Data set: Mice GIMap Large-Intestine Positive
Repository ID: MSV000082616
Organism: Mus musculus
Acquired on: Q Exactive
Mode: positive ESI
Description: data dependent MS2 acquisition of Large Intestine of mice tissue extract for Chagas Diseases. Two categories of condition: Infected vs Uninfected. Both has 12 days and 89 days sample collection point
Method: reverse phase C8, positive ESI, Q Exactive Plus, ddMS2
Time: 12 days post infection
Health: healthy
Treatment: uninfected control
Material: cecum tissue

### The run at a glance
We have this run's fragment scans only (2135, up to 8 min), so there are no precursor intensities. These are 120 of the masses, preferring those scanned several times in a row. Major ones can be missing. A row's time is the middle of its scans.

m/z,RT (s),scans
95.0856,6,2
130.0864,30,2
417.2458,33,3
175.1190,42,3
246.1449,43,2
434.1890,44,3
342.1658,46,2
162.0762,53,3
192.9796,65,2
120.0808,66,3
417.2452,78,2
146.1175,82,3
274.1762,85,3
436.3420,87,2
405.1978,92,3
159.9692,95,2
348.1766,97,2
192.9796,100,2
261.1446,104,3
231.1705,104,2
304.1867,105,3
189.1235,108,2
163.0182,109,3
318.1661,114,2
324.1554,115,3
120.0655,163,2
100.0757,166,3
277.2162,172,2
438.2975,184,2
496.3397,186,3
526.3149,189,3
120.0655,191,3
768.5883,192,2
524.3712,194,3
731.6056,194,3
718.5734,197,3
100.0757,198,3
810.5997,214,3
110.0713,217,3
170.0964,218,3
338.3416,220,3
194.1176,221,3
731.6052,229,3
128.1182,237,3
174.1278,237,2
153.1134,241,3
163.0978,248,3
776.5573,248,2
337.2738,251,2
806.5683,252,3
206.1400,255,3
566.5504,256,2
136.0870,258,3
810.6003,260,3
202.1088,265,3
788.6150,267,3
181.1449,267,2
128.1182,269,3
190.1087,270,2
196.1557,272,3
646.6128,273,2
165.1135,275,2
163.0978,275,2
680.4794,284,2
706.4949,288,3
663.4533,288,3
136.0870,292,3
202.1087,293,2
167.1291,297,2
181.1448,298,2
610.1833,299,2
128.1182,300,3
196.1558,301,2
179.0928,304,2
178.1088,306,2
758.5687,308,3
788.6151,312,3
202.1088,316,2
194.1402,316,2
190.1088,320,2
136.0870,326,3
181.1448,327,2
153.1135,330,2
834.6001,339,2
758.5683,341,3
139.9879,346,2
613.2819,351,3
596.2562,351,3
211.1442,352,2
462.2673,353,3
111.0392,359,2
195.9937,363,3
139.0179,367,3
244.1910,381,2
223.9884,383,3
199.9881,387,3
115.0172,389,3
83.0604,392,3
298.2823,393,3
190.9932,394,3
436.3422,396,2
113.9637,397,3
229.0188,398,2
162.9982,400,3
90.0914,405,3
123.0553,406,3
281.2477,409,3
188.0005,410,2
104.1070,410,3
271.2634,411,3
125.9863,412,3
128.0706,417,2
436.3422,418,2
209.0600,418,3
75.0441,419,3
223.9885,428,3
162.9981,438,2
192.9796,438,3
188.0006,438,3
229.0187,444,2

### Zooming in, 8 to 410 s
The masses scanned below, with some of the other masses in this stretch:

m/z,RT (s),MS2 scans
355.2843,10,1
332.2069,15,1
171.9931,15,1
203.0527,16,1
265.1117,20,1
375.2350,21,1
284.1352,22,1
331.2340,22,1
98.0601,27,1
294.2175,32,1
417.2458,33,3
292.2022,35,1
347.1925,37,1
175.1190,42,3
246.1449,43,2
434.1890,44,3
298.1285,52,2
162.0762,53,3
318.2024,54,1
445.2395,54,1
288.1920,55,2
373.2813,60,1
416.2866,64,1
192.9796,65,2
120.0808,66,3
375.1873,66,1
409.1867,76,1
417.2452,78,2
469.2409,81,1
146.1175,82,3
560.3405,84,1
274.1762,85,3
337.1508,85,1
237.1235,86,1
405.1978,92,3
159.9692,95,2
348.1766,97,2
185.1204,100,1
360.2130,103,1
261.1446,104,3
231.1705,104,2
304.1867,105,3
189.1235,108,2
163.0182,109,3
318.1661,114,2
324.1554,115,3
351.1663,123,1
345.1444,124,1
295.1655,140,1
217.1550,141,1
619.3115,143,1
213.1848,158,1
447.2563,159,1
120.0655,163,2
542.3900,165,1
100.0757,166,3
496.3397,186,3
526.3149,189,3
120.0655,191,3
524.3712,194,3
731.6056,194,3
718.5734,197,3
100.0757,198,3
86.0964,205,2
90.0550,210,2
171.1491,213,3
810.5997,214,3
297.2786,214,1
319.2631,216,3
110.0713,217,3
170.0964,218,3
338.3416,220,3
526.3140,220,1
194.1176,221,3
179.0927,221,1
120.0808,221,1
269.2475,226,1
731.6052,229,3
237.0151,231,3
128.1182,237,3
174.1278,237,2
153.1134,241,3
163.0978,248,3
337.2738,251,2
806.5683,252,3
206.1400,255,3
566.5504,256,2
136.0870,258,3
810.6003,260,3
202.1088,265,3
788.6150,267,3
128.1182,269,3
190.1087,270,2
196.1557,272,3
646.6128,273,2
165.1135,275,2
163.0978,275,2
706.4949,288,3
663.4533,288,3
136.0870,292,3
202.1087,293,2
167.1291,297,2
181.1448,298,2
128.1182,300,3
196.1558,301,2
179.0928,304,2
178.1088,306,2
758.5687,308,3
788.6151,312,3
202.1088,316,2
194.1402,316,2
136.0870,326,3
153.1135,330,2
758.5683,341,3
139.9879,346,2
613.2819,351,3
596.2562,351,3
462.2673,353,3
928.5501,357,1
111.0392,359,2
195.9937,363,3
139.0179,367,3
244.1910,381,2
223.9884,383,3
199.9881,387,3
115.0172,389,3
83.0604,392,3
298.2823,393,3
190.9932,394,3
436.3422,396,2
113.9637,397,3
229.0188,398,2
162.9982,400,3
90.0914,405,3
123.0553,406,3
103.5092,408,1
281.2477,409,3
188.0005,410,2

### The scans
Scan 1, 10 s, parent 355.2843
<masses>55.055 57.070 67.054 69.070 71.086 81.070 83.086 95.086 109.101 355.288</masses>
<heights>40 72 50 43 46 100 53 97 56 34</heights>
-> Ion formula C21H39O4+; adduct and structure open.
Peak assignments: 55.055 = C4H7+ | 57.070 = C4H9+ | 67.054 = C5H7+ | 69.070 = C5H9+ | 71.086 = C5H11+ | 81.070 = C6H9+ | 83.086 = C6H11+ | 95.086 = C7H11+ | 109.101 = C8H13+ | 355.288 = precursor

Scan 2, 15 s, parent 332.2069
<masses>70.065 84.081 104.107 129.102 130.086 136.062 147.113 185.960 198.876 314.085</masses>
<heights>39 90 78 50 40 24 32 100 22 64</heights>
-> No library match. Formula: undetermined. Small ions: 147.113 C6H15N2O2+, 136.062 C5H6N5+, 130.086 C6H12NO2+, 129.102 C6H13N2O+, 104.107 C5H14NO+, 84.081 C5H10N+, 70.065 C4H8N+.

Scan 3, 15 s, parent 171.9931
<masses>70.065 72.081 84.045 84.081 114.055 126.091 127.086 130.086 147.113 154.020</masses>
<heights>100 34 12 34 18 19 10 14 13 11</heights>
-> Likely iron adduct ion: FeC4H8N2O2+. A better scan would help confirm this.

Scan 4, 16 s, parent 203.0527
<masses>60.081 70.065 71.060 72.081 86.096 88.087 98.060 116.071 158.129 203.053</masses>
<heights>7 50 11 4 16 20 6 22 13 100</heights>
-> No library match. Formula: undetermined. Small ions: 98.060 C5H8NO+, 71.060 C3H7N2+.

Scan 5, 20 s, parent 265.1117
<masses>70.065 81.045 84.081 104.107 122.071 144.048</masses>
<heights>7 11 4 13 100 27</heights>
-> Ion formula C12H17N4OS+; adduct and structure open.
Peak assignments: 70.065 = C4H8N+ | 81.045 = C4H5N2+ | 84.081 = C5H10N+ | 122.071 = C6H8N3+ | 144.048 = C6H10NOS+

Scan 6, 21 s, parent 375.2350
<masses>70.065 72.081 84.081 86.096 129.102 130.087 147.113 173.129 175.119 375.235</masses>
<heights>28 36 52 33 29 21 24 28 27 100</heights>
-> Ion C15H31N6O5+, likely [M+H]+ of C15H30N6O5; structure open.
Peak assignments: 70.065 = C4H8N+ | 72.081 = C4H10N+ | 84.081 = C5H10N+ | 86.096 = C5H12N+ | 129.102 = C6H13N2O+ | 130.087 = C6H12NO2+ | 147.113 = C6H15N2O2+ | 173.129 = C8H17N2O2+ | 175.119 = C6H15N4O2+ | 375.235 = precursor

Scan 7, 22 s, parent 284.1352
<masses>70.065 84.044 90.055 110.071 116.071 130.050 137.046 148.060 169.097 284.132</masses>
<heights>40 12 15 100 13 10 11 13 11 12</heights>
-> Ion C11H18N5O4+, likely [M+H]+ of C11H17N5O4; structure open. Class: Carboxylic acids and derivatives.
Structure candidates for C11H17N5O4 [M+H]+, most likely first: Histidylglutamine, NC(=O)CCC(NC(=O)C(N)Cc1c[nH]cn1)C(=O)O (11%) | glutaminylhistidine, NC(=O)CCC(N)C(=O)NC(Cc1cnc[nH]1)C(=O)O (5%) | other (84%)
Peak assignments: 70.065 = C4H8N+ | 84.044 = C4H6NO+ | 90.055 = C3H8NO2+ | 110.071 = C5H8N3+ | 116.071 = C5H10NO2+ | 130.050 = C5H8NO3+ | 137.046 = C5H5N4O+ | 148.060 = C5H10NO4+ | 169.097 = C8H13N2O2+ | 284.132 = precursor

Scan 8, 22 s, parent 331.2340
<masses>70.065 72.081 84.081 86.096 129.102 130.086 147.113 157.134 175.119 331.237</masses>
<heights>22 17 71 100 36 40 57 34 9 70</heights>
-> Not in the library, but it fragments like isoleucylisoleucyllysine (CCC(C)C(N)C(=O)NC(C(=O)NC(CCCCN)C(=O)O)C(C)CC) offset by -42.0470 = -C3H6. Formula C15H30N4O4, [M+H]+. Treat the relationship as a lead only.
Peak assignments: 70.065 = C4H8N+ | 72.081 = C4H10N+ | 84.081 = C5H10N+ | 86.096 = C5H12N+ | 129.102 = C6H13N2O+ | 130.086 = C6H12NO2+ | 147.113 = C6H15N2O2+ | 157.134 = C8H17N2O+ | 331.237 = precursor

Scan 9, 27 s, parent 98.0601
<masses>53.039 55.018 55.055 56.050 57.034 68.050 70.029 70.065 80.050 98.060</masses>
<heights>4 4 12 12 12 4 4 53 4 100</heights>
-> Ion formula C5H8NO+; adduct and structure open.
Peak assignments: 53.039 = C4H5+ | 55.018 = C3H3O+ | 55.055 = C4H7+ | 56.050 = C3H6N+ | 57.034 = C3H5O+ | 68.050 = C4H6N+ | 70.029 = C3H4NO+ | 70.065 = C4H8N+ | 80.050 = C5H6N+ | 98.060 = precursor

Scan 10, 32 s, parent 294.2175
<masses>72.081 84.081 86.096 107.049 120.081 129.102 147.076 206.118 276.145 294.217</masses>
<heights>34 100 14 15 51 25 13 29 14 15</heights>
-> Ion formula C16H28N3O2+; adduct and structure open. A better scan would help confirm this.
Peak assignments: 72.081 = C4H10N+ | 84.081 = C5H10N+ | 86.096 = C5H12N+ | 107.049 = C7H7O+ | 120.081 = C8H10N+ | 129.102 = C6H13N2O+ | 206.118 = C12H16NO2+ | 294.217 = precursor

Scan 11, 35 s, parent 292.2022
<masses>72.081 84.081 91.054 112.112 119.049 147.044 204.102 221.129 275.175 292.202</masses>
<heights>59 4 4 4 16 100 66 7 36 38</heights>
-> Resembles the [M+H]+ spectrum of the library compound (NCCCCNCCCNC(=O)C=Cc1ccccc1, m/z 276.2070); the precursor differs by +O. That gives C16H25N3O2 ([M+H]+). Reads as an extra oxygen (hydroxylated or oxidized form). Treat the relationship as a lead only.
Peak assignments: 72.081 = C4H10N+ | 112.112 = C7H14N+ | 119.049 = C8H7O+ | 147.044 = C9H7O2+ | 204.102 = C12H14NO2+ | 221.129 = C12H17N2O2+ | 275.175 = C16H23N2O2+ | 292.202 = precursor

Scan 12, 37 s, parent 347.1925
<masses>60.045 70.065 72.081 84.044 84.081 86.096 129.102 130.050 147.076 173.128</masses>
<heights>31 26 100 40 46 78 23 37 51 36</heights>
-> Ion C14H27N4O6+, likely [M+H]+ of C14H26N4O6; structure open.
Peak assignments: 60.045 = C2H6NO+ | 70.065 = C4H8N+ | 72.081 = C4H10N+ | 84.044 = C4H6NO+ | 84.081 = C5H10N+ | 86.096 = C5H12N+ | 129.102 = C6H13N2O+ | 130.050 = C5H8NO3+ | 147.076 = C5H11N2O3+ | 173.128 = C8H17N2O2+

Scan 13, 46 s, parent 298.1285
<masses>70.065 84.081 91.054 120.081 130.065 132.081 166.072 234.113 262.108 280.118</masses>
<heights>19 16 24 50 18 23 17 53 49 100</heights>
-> Ion C14H20NO6+, likely [M+H]+ of C14H19NO6; structure open.
Structure candidates for C14H19NO6 [M+H]+, most likely first: O=C(O)C(Cc1ccccc1)NCC1(O)OCC(O)C1O (24%) | O=C(O)C(Cc1ccccc1)NCC(=O)C(O)C(O)CO (19%) | other (57%)
Peak assignments: 70.065 = C4H8N+ | 84.081 = C5H10N+ | 91.054 = C7H7+ | 120.081 = C8H10N+ | 130.065 = C9H8N+ | 132.081 = C9H10N+ | 234.113 = C13H16NO3+ | 262.108 = C14H16NO4+ | 280.118 = C14H18NO5+

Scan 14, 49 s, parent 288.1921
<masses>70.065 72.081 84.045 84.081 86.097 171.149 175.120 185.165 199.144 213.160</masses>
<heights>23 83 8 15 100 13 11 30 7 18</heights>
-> Tentatively Ile-Val-Gly, CCC(C)C(N)C(=O)NC(C(=O)NCC(=O)O)C(C)C or a related isomer (C13H25N3O4, [M+H]+). Class: Polypeptides.
Structure candidates for C13H25N3O4 [M+H]+, most likely first: Ile-Val-Gly, CCC(C)C(N)C(=O)NC(C(=O)NCC(=O)O)C(C)C (42%) | Val-Ile-Gly, CCC(C)C(NC(=O)C(N)C(C)C)C(=O)NCC(=O)O (4%) | other (54%)
Peak assignments: 70.065 = C4H8N+ | 72.081 = C4H10N+ | 84.045 = C4H6NO+ | 84.081 = C5H10N+ | 86.097 = C5H12N+ | 171.149 = C9H19N2O+ | 185.165 = C10H21N2O+ | 199.144 = C10H19N2O2+ | 213.160 = C11H21N2O2+

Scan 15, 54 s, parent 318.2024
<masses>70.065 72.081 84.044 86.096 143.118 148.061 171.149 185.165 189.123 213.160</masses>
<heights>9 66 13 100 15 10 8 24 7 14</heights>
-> Ion C14H28N3O5+, likely [M+H]+ of C14H27N3O5; structure open.
Structure candidates for C14H27N3O5 [M+H]+, most likely first: Val-Ile-Ser, CCC(C)C(NC(=O)C(N)C(C)C)C(=O)NC(CO)C(=O)O (13%) | Val-Leu-Ser, CC(C)CC(NC(=O)C(N)C(C)C)C(=O)NC(CO)C(=O)O (6%) | Ile-Val-Ser, CCC(C)C(N)C(=O)NC(C(=O)NC(CO)C(=O)O)C(C)C (6%) | Leu-Val-Ser, CC(C)CC(N)C(=O)NC(C(=O)NC(CO)C(=O)O)C(C)C (3%) | other (72%)
Peak assignments: 70.065 = C4H8N+ | 72.081 = C4H10N+ | 84.044 = C4H6NO+ | 86.096 = C5H12N+ | 143.118 = C7H15N2O+ | 148.061 = C5H10NO4+ | 171.149 = C9H19N2O+ | 185.165 = C10H21N2O+ | 189.123 = C8H17N2O3+ | 213.160 = C11H21N2O2+

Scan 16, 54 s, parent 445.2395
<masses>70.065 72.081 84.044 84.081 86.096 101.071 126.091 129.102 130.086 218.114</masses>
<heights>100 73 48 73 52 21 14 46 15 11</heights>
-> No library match. Tentative formulas, best first: C17H37N2O11+ 0.11. Small ions: 130.086 C6H12NO2+, 129.102 C6H13N2O+, 126.091 C7H12NO+, 101.071 C4H9N2O+, 86.096 C5H12N+, 84.081 C5H10N+, 84.044 C4H6NO+, 72.081 C4H10N+, 70.065 C4H8N+.

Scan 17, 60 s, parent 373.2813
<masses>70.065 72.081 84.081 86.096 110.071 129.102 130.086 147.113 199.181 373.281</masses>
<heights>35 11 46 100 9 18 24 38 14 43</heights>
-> Level 2: isoleucylisoleucyllysine | C18H36N4O4 | [M+H]+ | CCC(C)C(N)C(=O)NC(C(=O)NC(CCCCN)C(=O)O)C(C)CC A positional isomer or stereoisomer could give the same spectrum.
Peak assignments: 70.065 = C4H8N+ | 72.081 = C4H10N+ | 84.081 = C5H10N+ | 86.096 = C5H12N+ | 110.071 = C5H8N3+ | 129.102 = C6H13N2O+ | 130.086 = C6H12NO2+ | 147.113 = C6H15N2O2+ | 199.181 = C11H23N2O+ | 373.281 = precursor

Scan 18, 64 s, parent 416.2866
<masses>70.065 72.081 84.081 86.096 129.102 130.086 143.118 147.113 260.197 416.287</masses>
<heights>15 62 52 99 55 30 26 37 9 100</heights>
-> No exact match. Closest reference: leucylvalyllysine, CC(C)CC(N)C(=O)NC(C(=O)NC(CCCCN)C(=O)O)C(C)C ([M+H]+ 359.2653), shifted by +57.0215 (+C2H3NO). Formula C19H37N5O5, [M+H]+. Treat the relationship as a lead only.
Peak assignments: 70.065 = C4H8N+ | 72.081 = C4H10N+ | 84.081 = C5H10N+ | 86.096 = C5H12N+ | 129.102 = C6H13N2O+ | 130.086 = C6H12NO2+ | 143.118 = C7H15N2O+ | 147.113 = C6H15N2O2+ | 260.197 = C12H26N3O3+ | 416.287 = precursor

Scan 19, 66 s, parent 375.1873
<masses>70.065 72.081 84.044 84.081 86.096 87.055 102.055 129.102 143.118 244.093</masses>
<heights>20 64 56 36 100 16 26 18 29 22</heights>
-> Ion C15H27N4O7+, likely [M+H]+ of C15H26N4O7; structure open.
Structure candidates for C15H26N4O7 [M+H]+, most likely first: Gln-Asp-Ile, CCC(C)C(NC(=O)C(CC(=O)O)NC(=O)C(N)CCC(N)=O)C(=O)O (7%) | Asn-Glu-Ile, CCC(C)C(NC(=O)C(CCC(=O)O)NC(=O)C(N)CC(N)=O)C(=O)O (3%) | other (90%)
Peak assignments: 70.065 = C4H8N+ | 72.081 = C4H10N+ | 84.044 = C4H6NO+ | 84.081 = C5H10N+ | 86.096 = C5H12N+ | 87.055 = C3H7N2O+ | 102.055 = C4H8NO2+ | 129.102 = C6H13N2O+ | 143.118 = C7H15N2O+ | 244.093 = C9H14N3O5+

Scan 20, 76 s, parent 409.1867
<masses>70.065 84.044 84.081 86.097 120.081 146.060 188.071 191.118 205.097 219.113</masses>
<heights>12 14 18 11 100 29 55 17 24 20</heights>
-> Ion formula C22H25N4O4+; adduct and structure open.
Structure candidates for C22H24N4O4 [M+H]+, most likely first: NCC(=O)NC(Cc1ccccc1)C(=O)NC(Cc1c[nH]c2ccccc12)C(=O)O (18%) | NC(Cc1ccccc1)C(=O)NCC(=O)NC(Cc1c[nH]c2ccccc12)C(=O)O (9%) | other (73%)
Peak assignments: 70.065 = C4H8N+ | 84.044 = C4H6NO+ | 84.081 = C5H10N+ | 86.097 = C5H12N+ | 120.081 = C8H10N+ | 146.060 = C9H8NO+ | 188.071 = C11H10NO2+ | 191.118 = C11H15N2O+ | 205.097 = C11H13N2O2+ | 219.113 = C12H15N2O2+

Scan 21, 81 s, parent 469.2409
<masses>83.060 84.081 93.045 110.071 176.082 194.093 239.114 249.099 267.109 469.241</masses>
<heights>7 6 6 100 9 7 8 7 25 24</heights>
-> Ion C20H33N6O7+, likely [M+H]+ of C20H32N6O7; structure open.
Structure candidates for C20H32N6O7 [M+H]+, most likely first: CC(C)CC(NC(=O)C(C)NC(=O)C(CCC(=O)O)NC(=O)C(N)Cc1cnc[nH]1)C(=O)O (in silico) (11%) | CCC(C)C(NC(=O)C(C)NC(=O)C(CCC(=O)O)NC(=O)C(N)Cc1cnc[nH]1)C(=O)O (in silico) (7%) | other (82%)
Peak assignments: 83.060 = C4H7N2+ | 84.081 = C5H10N+ | 93.045 = C5H5N2+ | 110.071 = C5H8N3+ | 176.082 = C9H10N3O+ | 194.093 = C9H12N3O2+ | 239.114 = C10H15N4O3+ | 249.099 = C11H13N4O3+ | 267.109 = C11H15N4O4+ | 469.241 = precursor

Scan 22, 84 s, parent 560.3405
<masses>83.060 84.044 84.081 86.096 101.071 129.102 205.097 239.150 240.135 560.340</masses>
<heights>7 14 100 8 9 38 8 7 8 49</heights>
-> Ion formula C24H46N7O8+; adduct and structure open.
Peak assignments: 83.060 = C4H7N2+ | 84.044 = C4H6NO+ | 84.081 = C5H10N+ | 86.096 = C5H12N+ | 101.071 = C4H9N2O+ | 129.102 = C6H13N2O+ | 205.097 = C11H13N2O2+ | 239.150 = C11H19N4O2+ | 240.135 = C11H18N3O3+ | 560.340 = precursor

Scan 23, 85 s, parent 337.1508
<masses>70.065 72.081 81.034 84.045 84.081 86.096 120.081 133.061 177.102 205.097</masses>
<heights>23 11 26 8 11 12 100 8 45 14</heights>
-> Ion C15H21N4O5+, likely [M+H]+ of C15H20N4O5; structure open. Class: Polypeptides.
Structure candidates for C15H20N4O5 [M+H]+, most likely first: NCC(=O)NC(Cc1ccccc1)C(=O)NCC(=O)NCC(=O)O (51%) | other (49%)
Peak assignments: 70.065 = C4H8N+ | 72.081 = C4H10N+ | 81.034 = C5H5O+ | 84.045 = C4H6NO+ | 84.081 = C5H10N+ | 86.096 = C5H12N+ | 120.081 = C8H10N+ | 133.061 = C4H9N2O3+ | 177.102 = C10H13N2O+ | 205.097 = C11H13N2O2+

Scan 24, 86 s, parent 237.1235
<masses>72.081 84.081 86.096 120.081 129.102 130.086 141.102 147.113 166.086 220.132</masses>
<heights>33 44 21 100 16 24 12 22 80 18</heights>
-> Ion C12H17N2O3+, likely [M+H]+ of C12H16N2O3; structure open. Class: Carboxylic acids and derivatives.
Structure candidates for C12H16N2O3 [M+H]+, most likely first: Ala-phe, CC(N)C(=O)NC(Cc1ccccc1)C(=O)O (26%) | beta-Ala-Phe, NCCC(=O)NC(Cc1ccccc1)C(=O)O (5%) | 2-[[2-(methylamino)acetyl]amino]-3-phenylpropanoic acid, CNCC(=O)NC(Cc1ccccc1)C(=O)O (in silico) (3%) | other (66%)
Peak assignments: 72.081 = C4H10N+ | 84.081 = C5H10N+ | 86.096 = C5H12N+ | 120.081 = C8H10N+ | 129.102 = C6H13N2O+ | 130.086 = C6H12NO2+ | 141.102 = C7H13N2O+ | 166.086 = C9H12NO2+

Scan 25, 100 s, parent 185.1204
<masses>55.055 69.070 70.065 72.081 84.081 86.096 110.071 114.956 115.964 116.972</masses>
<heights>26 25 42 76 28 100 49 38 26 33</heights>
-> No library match. Formula: undetermined.

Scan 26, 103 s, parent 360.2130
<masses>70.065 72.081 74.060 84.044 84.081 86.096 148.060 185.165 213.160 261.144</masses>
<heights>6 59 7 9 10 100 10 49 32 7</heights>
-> Ion C16H30N3O6+, likely [M+H]+ of C16H29N3O6; structure open.
Structure candidates for C16H29N3O6 [M+H]+, most likely first: Ile-Val-Glu, CCC(C)C(N)C(=O)NC(C(=O)NC(CCC(=O)O)C(=O)O)C(C)C (48%) | Leu-Val-Glu, CC(C)CC(N)C(=O)NC(C(=O)NC(CCC(=O)O)C(=O)O)C(C)C (6%) | Val-Ile-Glu, CCC(C)C(NC(=O)C(N)C(C)C)C(=O)NC(CCC(=O)O)C(=O)O (4%) | other (42%)
Peak assignments: 70.065 = C4H8N+ | 72.081 = C4H10N+ | 74.060 = C3H8NO+ | 84.044 = C4H6NO+ | 84.081 = C5H10N+ | 86.096 = C5H12N+ | 148.060 = C5H10NO4+ | 185.165 = C10H21N2O+ | 213.160 = C11H21N2O2+ | 261.144 = C11H21N2O5+

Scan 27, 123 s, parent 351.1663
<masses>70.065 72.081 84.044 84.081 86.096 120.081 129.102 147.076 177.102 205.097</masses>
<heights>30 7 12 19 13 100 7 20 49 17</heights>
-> Ion C16H23N4O5+, likely [M+H]+ of C16H22N4O5; structure open.
Structure candidates for C16H22N4O5 [M+H]+, most likely first: Gly-Phe-Gln, NCC(=O)NC(Cc1ccccc1)C(=O)NC(CCC(N)=O)C(=O)O (47%) | other (53%)
Peak assignments: 70.065 = C4H8N+ | 72.081 = C4H10N+ | 84.044 = C4H6NO+ | 84.081 = C5H10N+ | 86.096 = C5H12N+ | 120.081 = C8H10N+ | 129.102 = C6H13N2O+ | 147.076 = C5H11N2O3+ | 177.102 = C10H13N2O+ | 205.097 = C11H13N2O2+

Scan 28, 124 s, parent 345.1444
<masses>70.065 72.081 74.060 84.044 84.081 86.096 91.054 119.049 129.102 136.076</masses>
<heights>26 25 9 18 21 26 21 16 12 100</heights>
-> [M+H]+ of C18H20N2O5; probably Tyr-Tyr, NC(Cc1ccc(O)cc1)C(=O)NC(Cc1ccc(O)cc1)C(=O)O or a near isomer.
Peak assignments: 70.065 = C4H8N+ | 72.081 = C4H10N+ | 74.060 = C3H8NO+ | 84.044 = C4H6NO+ | 84.081 = C5H10N+ | 86.096 = C5H12N+ | 91.054 = C7H7+ | 119.049 = C8H7O+ | 129.102 = C6H13N2O+ | 136.076 = C8H10NO+

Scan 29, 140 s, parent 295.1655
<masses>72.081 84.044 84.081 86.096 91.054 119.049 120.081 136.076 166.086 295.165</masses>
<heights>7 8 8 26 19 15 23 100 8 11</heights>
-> C15H22N2O4, [M+H]+: H-Tyr-Leu-OH or an isomer (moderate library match). CC(C)CC(NC(=O)C(N)Cc1ccc(O)cc1)C(=O)O.
Peak assignments: 72.081 = C4H10N+ | 84.044 = C4H6NO+ | 84.081 = C5H10N+ | 86.096 = C5H12N+ | 91.054 = C7H7+ | 119.049 = C8H7O+ | 120.081 = C8H10N+ | 136.076 = C8H10NO+ | 166.086 = C9H12NO2+ | 295.165 = precursor

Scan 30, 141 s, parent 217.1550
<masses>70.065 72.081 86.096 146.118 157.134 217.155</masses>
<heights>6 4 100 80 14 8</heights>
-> Ion C10H21N2O3+, likely [M+H]+ of C10H20N2O3; structure open.
Peak assignments: 70.065 = C4H8N+ | 72.081 = C4H10N+ | 86.096 = C5H12N+ | 146.118 = C7H16NO2+ | 157.134 = C8H17N2O+ | 217.155 = precursor

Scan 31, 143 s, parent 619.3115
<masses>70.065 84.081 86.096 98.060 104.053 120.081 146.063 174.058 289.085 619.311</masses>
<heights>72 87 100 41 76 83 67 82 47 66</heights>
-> Ion C26H47N6O9S+, likely [M+H]+ of C26H46N6O9S; structure open.
Structure candidates for C26H46N6O9S [M+H]+, most likely first: CCC(C)C(NC(=O)C(C)NC(=O)C(CC(=O)O)NC(=O)C(CCSC)NC(C)=O)C(=O)NC(CCCCN)C(=O)O (in silico) (15%) | other (85%)
Peak assignments: 70.065 = C4H8N+ | 84.081 = C5H10N+ | 86.096 = C5H12N+ | 98.060 = C5H8NO+ | 104.053 = C4H10NS+ | 120.081 = C8H10N+ | 146.063 = C6H12NOS+ | 174.058 = C7H12NO2S+ | 619.311 = precursor

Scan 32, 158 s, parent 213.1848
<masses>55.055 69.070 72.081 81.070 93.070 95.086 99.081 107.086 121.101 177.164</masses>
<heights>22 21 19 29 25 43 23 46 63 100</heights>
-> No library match. Formula: undetermined. Losses from the precursor: 2 H2O to 177.164. Small ions: 99.081 C6H11O+, 95.086 C7H11+, 81.070 C6H9+, 69.070 C5H9+, 55.055 C4H7+.

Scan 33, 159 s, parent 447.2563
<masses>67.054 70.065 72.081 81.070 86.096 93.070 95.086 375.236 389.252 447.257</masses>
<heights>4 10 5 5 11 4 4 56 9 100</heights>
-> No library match. Formula: undetermined. Small ions: 95.086 C7H11+, 93.070 C7H9+, 86.096 C5H12N+, 81.070 C6H9+, 72.081 C4H10N+, 70.065 C4H8N+, 67.054 C5H7+.

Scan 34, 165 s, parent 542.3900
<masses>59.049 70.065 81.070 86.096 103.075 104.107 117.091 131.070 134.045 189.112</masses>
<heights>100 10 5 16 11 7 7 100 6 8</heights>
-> Ion C26H56NO10+, likely [M+NH4]+ of C26H52O10; structure open.
Peak assignments: 59.049 = C3H7O+ | 81.070 = C6H9+ | 103.075 = C5H11O2+ | 117.091 = C6H13O2+ | 131.070 = C6H11O3+ | 189.112 = C9H17O4+

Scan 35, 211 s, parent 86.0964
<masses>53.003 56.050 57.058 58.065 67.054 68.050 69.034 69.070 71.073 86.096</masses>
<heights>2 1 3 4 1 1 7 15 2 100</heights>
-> Ion C5H12N+, likely [M+H]+ of C5H11N; structure open.
Structure candidates for C5H11N [M+H]+, most likely first: pentan-2-imine, CCCC(C)=N (6%) | Piperidine, C1CCNCC1 (6%) | other (88%)
Peak assignments: 56.050 = C3H6N+ | 58.065 = C3H8N+ | 69.070 = C5H9+ | 86.096 = precursor

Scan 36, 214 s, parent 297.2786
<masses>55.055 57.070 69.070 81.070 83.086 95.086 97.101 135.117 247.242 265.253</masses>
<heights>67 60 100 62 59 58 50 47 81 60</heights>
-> A weak lead: FA 18:1 methyl ester, C19H36O2, [M+H]+.
Peak assignments: 55.055 = C4H7+ | 57.070 = C4H9+ | 69.070 = C5H9+ | 81.070 = C6H9+ | 83.086 = C6H11+ | 95.086 = C7H11+ | 97.101 = C7H13+ | 135.117 = C10H15+ | 247.242 = C18H31+ | 265.253 = C18H33O+

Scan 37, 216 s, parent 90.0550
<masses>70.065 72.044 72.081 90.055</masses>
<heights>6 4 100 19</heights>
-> Ion formula C3H8NO2+; adduct and structure open. Much of the strong signal is not assigned to this ion.

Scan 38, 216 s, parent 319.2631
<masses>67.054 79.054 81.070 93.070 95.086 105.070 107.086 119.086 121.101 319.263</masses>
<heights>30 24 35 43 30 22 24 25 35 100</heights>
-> A weak lead: FA 20:3;O methyl ester, C21H36O3, [M+H-H2O]+.
Peak assignments: 67.054 = C5H7+ | 79.054 = C6H7+ | 81.070 = C6H9+ | 93.070 = C7H9+ | 95.086 = C7H11+ | 105.070 = C8H9+ | 107.086 = C8H11+ | 119.086 = C9H11+ | 121.101 = C9H13+ | 319.263 = precursor

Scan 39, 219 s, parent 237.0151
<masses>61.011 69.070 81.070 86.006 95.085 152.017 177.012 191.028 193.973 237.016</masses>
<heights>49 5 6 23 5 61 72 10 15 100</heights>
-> [M+H]+ of C10H8N2OS2; best candidate, uncertain: 2-(4,5-dihydro-1,3-thiazol-2-yl)-1,3-benzothiazol-6-ol, Oc1ccc2nc(C3=NCCS3)sc2c1. Class: Benzothiazoles.
Structure candidates for C10H8N2OS2 [M+H]+, most likely first: 2-(4,5-dihydro-1,3-thiazol-2-yl)-1,3-benzothiazol-6-ol, Oc1ccc2nc(C3=NCCS3)sc2c1 (52%) | 2-(4,5-dihydro-1,3-thiazol-2-yl)-1,2-benzothiazol-3-one, O=c1c2ccccc2sn1C1=NCCS1 (4%) | 2-(4,5-dihydro-1,3-thiazol-2-yl)-1,3-benzothiazol-4-ol, Oc1cccc2sc(C3=NCCS3)nc12 (4%) | other (40%)
Peak assignments: 61.011 = C2H5S+ | 86.006 = C3H4NS+ | 152.017 = C7H6NOS+ | 177.012 = C8H5N2OS+ | 191.028 = C9H7N2OS+ | 237.016 = precursor

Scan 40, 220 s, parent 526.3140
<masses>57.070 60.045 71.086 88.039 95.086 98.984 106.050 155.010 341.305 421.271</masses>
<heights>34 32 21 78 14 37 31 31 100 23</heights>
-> A weak lead: LPS 18:0, C24H48NO9P, [M+H]+.
Peak assignments: 57.070 = C4H9+ | 60.045 = C2H6NO+ | 71.086 = C5H11+ | 88.039 = C3H6NO2+ | 95.086 = C7H11+ | 98.984 = H4O4P+ | 106.050 = C3H8NO3+ | 155.010 = C3H8O5P+ | 341.305 = C21H41O3+ | 421.271 = C21H42O6P+

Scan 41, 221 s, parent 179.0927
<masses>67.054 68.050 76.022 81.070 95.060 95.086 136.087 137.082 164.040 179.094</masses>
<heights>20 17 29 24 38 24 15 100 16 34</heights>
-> Ion C8H11N4O+, likely [M+H]+ of C8H10N4O; structure open.
Structure candidates for C8H10N4O [M+H]+, most likely first: CC1=NC=NC2C(=O)NN=C(C)C12 (10%) | Cc1nc(N)nc2c1CCC(=O)N2 (5%) | other (85%)
Peak assignments: 67.054 = C5H7+ | 68.050 = C4H6N+ | 81.070 = C6H9+ | 95.060 = C5H7N2+ | 136.087 = C7H10N3+ | 137.082 = C6H9N4+ | 179.094 = precursor

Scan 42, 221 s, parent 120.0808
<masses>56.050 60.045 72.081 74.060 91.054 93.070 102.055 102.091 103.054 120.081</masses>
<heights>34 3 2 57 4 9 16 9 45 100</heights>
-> Ion formula C8H10N+; adduct and structure open.
Peak assignments: 56.050 = C3H6N+ | 91.054 = C7H7+ | 93.070 = C7H9+ | 103.054 = C8H7+ | 120.081 = precursor

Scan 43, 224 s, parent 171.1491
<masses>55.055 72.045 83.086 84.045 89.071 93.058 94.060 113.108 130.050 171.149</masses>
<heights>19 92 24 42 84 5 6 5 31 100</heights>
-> Ion C9H19N2O+, likely [M+H]+ of C9H18N2O; structure open.
Structure candidates for C9H18N2O [M+H]+, most likely first: 3-Cyclohexyl-1,1-dimethylurea, CN(C)C(=O)NC1CCCCC1 (45%) | other (55%)
Peak assignments: 55.055 = C4H7+ | 72.045 = C3H6NO+ | 83.086 = C6H11+ | 84.045 = C4H6NO+ | 89.071 = C3H9N2O+ | 113.108 = C6H13N2+ | 171.149 = precursor

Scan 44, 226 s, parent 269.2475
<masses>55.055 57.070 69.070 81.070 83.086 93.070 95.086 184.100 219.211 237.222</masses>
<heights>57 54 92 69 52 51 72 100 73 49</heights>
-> Ion formula C17H33O2+; adduct and structure open.
Peak assignments: 55.055 = C4H7+ | 57.070 = C4H9+ | 69.070 = C5H9+ | 81.070 = C6H9+ | 83.086 = C6H11+ | 93.070 = C7H9+ | 95.086 = C7H11+ | 219.211 = C16H27+ | 237.222 = C16H29O+

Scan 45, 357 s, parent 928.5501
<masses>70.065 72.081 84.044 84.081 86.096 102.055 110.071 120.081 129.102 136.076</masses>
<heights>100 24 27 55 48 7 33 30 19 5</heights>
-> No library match. Formula: undetermined. Small ions: 136.076 C8H10NO+, 129.102 C6H13N2O+, 120.081 C8H10N+, 110.071 C5H8N3+, 102.055 C4H8NO2+, 86.096 C5H12N+, 84.081 C5H10N+, 84.044 C4H6NO+, 72.081 C4H10N+, 70.065 C4H8N+.

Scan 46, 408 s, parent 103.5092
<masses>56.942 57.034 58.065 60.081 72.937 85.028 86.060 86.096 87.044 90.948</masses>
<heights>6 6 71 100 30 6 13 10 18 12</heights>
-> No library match. Formula: undetermined.

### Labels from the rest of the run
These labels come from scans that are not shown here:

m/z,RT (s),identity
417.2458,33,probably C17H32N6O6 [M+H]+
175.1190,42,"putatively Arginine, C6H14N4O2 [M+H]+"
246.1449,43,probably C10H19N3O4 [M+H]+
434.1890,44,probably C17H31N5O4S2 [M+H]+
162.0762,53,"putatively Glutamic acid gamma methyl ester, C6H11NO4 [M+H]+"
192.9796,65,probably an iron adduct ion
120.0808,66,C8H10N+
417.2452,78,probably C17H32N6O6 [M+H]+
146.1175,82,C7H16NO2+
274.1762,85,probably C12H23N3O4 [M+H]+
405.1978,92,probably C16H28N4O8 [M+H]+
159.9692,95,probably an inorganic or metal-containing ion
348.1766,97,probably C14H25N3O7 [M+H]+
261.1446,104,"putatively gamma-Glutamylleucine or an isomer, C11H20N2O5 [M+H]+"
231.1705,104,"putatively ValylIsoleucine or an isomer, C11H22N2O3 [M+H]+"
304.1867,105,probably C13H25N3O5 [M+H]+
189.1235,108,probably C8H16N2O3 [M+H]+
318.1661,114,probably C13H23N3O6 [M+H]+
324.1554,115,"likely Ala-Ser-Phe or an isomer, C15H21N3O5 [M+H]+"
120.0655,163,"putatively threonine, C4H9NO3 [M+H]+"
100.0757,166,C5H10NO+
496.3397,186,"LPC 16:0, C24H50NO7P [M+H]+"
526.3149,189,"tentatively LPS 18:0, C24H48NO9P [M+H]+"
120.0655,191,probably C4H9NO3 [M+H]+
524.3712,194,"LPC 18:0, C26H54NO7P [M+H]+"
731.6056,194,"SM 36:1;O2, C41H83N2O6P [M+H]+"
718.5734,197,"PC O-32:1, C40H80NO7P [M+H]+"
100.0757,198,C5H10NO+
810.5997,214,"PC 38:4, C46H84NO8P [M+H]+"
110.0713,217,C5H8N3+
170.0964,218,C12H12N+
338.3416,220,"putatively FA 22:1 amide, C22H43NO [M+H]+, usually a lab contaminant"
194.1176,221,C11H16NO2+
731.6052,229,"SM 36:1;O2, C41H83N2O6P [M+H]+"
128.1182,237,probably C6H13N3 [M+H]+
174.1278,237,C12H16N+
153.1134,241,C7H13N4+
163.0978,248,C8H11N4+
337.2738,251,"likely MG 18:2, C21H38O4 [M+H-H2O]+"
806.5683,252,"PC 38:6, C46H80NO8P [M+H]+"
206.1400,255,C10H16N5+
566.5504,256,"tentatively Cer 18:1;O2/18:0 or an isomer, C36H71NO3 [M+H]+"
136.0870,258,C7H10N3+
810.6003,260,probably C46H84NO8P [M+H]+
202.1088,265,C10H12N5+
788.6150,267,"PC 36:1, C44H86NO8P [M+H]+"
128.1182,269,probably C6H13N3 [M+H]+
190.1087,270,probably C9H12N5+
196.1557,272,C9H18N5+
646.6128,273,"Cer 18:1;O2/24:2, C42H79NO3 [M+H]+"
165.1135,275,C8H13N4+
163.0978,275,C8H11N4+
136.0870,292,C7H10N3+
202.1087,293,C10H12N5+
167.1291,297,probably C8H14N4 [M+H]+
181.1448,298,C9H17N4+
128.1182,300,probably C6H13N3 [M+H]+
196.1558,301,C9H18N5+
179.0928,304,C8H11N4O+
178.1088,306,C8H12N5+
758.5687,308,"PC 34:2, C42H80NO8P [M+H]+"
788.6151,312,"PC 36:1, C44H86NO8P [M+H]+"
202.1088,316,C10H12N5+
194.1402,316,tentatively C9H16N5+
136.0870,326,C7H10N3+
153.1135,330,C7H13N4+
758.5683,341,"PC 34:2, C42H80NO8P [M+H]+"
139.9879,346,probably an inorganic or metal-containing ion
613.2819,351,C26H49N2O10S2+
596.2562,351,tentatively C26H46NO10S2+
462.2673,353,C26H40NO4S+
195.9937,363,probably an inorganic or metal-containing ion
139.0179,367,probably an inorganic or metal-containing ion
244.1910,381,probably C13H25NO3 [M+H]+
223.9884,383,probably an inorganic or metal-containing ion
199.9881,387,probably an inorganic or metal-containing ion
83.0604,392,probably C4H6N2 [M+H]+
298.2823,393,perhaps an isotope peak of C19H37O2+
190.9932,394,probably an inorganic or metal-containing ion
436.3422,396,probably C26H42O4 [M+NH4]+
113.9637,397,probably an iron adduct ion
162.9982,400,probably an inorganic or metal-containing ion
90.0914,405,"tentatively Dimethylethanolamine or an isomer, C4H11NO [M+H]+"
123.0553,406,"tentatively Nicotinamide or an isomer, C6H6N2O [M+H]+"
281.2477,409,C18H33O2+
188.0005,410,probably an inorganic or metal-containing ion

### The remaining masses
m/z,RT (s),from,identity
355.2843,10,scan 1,C21H39O4+
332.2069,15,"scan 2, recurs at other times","no label (perhaps background, or a peak's tail)"
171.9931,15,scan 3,probably an iron adduct ion
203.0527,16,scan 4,no label
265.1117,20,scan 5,C12H17N4OS+
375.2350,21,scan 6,probably C15H30N6O5 [M+H]+
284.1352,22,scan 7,probably C11H17N5O4 [M+H]+
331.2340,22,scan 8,probably C15H30N4O4 [M+H]+
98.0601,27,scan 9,C5H8NO+
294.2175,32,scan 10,probably C16H28N3O2+
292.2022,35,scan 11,probably C16H25N3O2 [M+H]+
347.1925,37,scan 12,probably C14H26N4O6 [M+H]+
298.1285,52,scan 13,probably C14H19NO6 [M+H]+
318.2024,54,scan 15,probably C14H27N3O5 [M+H]+
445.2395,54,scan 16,no label
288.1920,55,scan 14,"tentatively Ile-Val-Gly or an isomer, C13H25N3O4 [M+H]+"
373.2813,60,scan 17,"putatively isoleucylisoleucyllysine or an isomer, C18H36N4O4 [M+H]+"
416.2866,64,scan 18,probably C19H37N5O5 [M+H]+
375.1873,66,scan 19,probably C15H26N4O7 [M+H]+
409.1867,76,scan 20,C22H25N4O4+
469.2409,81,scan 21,probably C20H32N6O7 [M+H]+
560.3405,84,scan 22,C24H46N7O8+
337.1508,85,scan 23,probably C15H20N4O5 [M+H]+
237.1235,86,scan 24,probably C12H16N2O3 [M+H]+
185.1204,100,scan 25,no label
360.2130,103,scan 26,probably C16H29N3O6 [M+H]+
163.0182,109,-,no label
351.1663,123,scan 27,probably C16H22N4O5 [M+H]+
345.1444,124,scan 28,"likely Tyr-Tyr or an isomer, C18H20N2O5 [M+H]+"
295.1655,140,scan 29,"tentatively H-Tyr-Leu-OH or an isomer, C15H22N2O4 [M+H]+"
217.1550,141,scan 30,probably C10H20N2O3 [M+H]+
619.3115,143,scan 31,probably C26H46N6O9S [M+H]+
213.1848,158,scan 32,no label
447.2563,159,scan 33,no label
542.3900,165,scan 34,probably C26H52O10 [M+NH4]+
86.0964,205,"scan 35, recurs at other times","probably C5H11N [M+H]+ (perhaps background, or a peak's tail)"
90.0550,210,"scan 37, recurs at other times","probably C3H8NO2+ (the spectrum may be mixed) (perhaps background, or a peak's tail)"
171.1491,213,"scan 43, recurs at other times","probably C9H18N2O [M+H]+ (perhaps background, or a peak's tail)"
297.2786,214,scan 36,"tentatively FA 18:1 methyl ester, C19H36O2 [M+H]+"
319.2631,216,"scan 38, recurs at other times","tentatively FA 20:3;O methyl ester, C21H36O3 [M+H-H2O]+ (perhaps background, or a peak's tail)"
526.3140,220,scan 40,"tentatively LPS 18:0, C24H48NO9P [M+H]+"
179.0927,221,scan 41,probably C8H10N4O [M+H]+
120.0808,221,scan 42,C8H10N+
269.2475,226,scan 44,C17H33O2+
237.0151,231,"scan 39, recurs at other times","tentatively 2-(4,5-dihydro-1,3-thiazol-2-yl)-1,3-benzothiazol-6-ol, C10H8N2OS2 [M+H]+ (perhaps background, or a peak's tail)"
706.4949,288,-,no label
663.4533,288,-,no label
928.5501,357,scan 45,no label
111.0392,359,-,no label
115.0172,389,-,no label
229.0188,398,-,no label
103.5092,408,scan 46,no label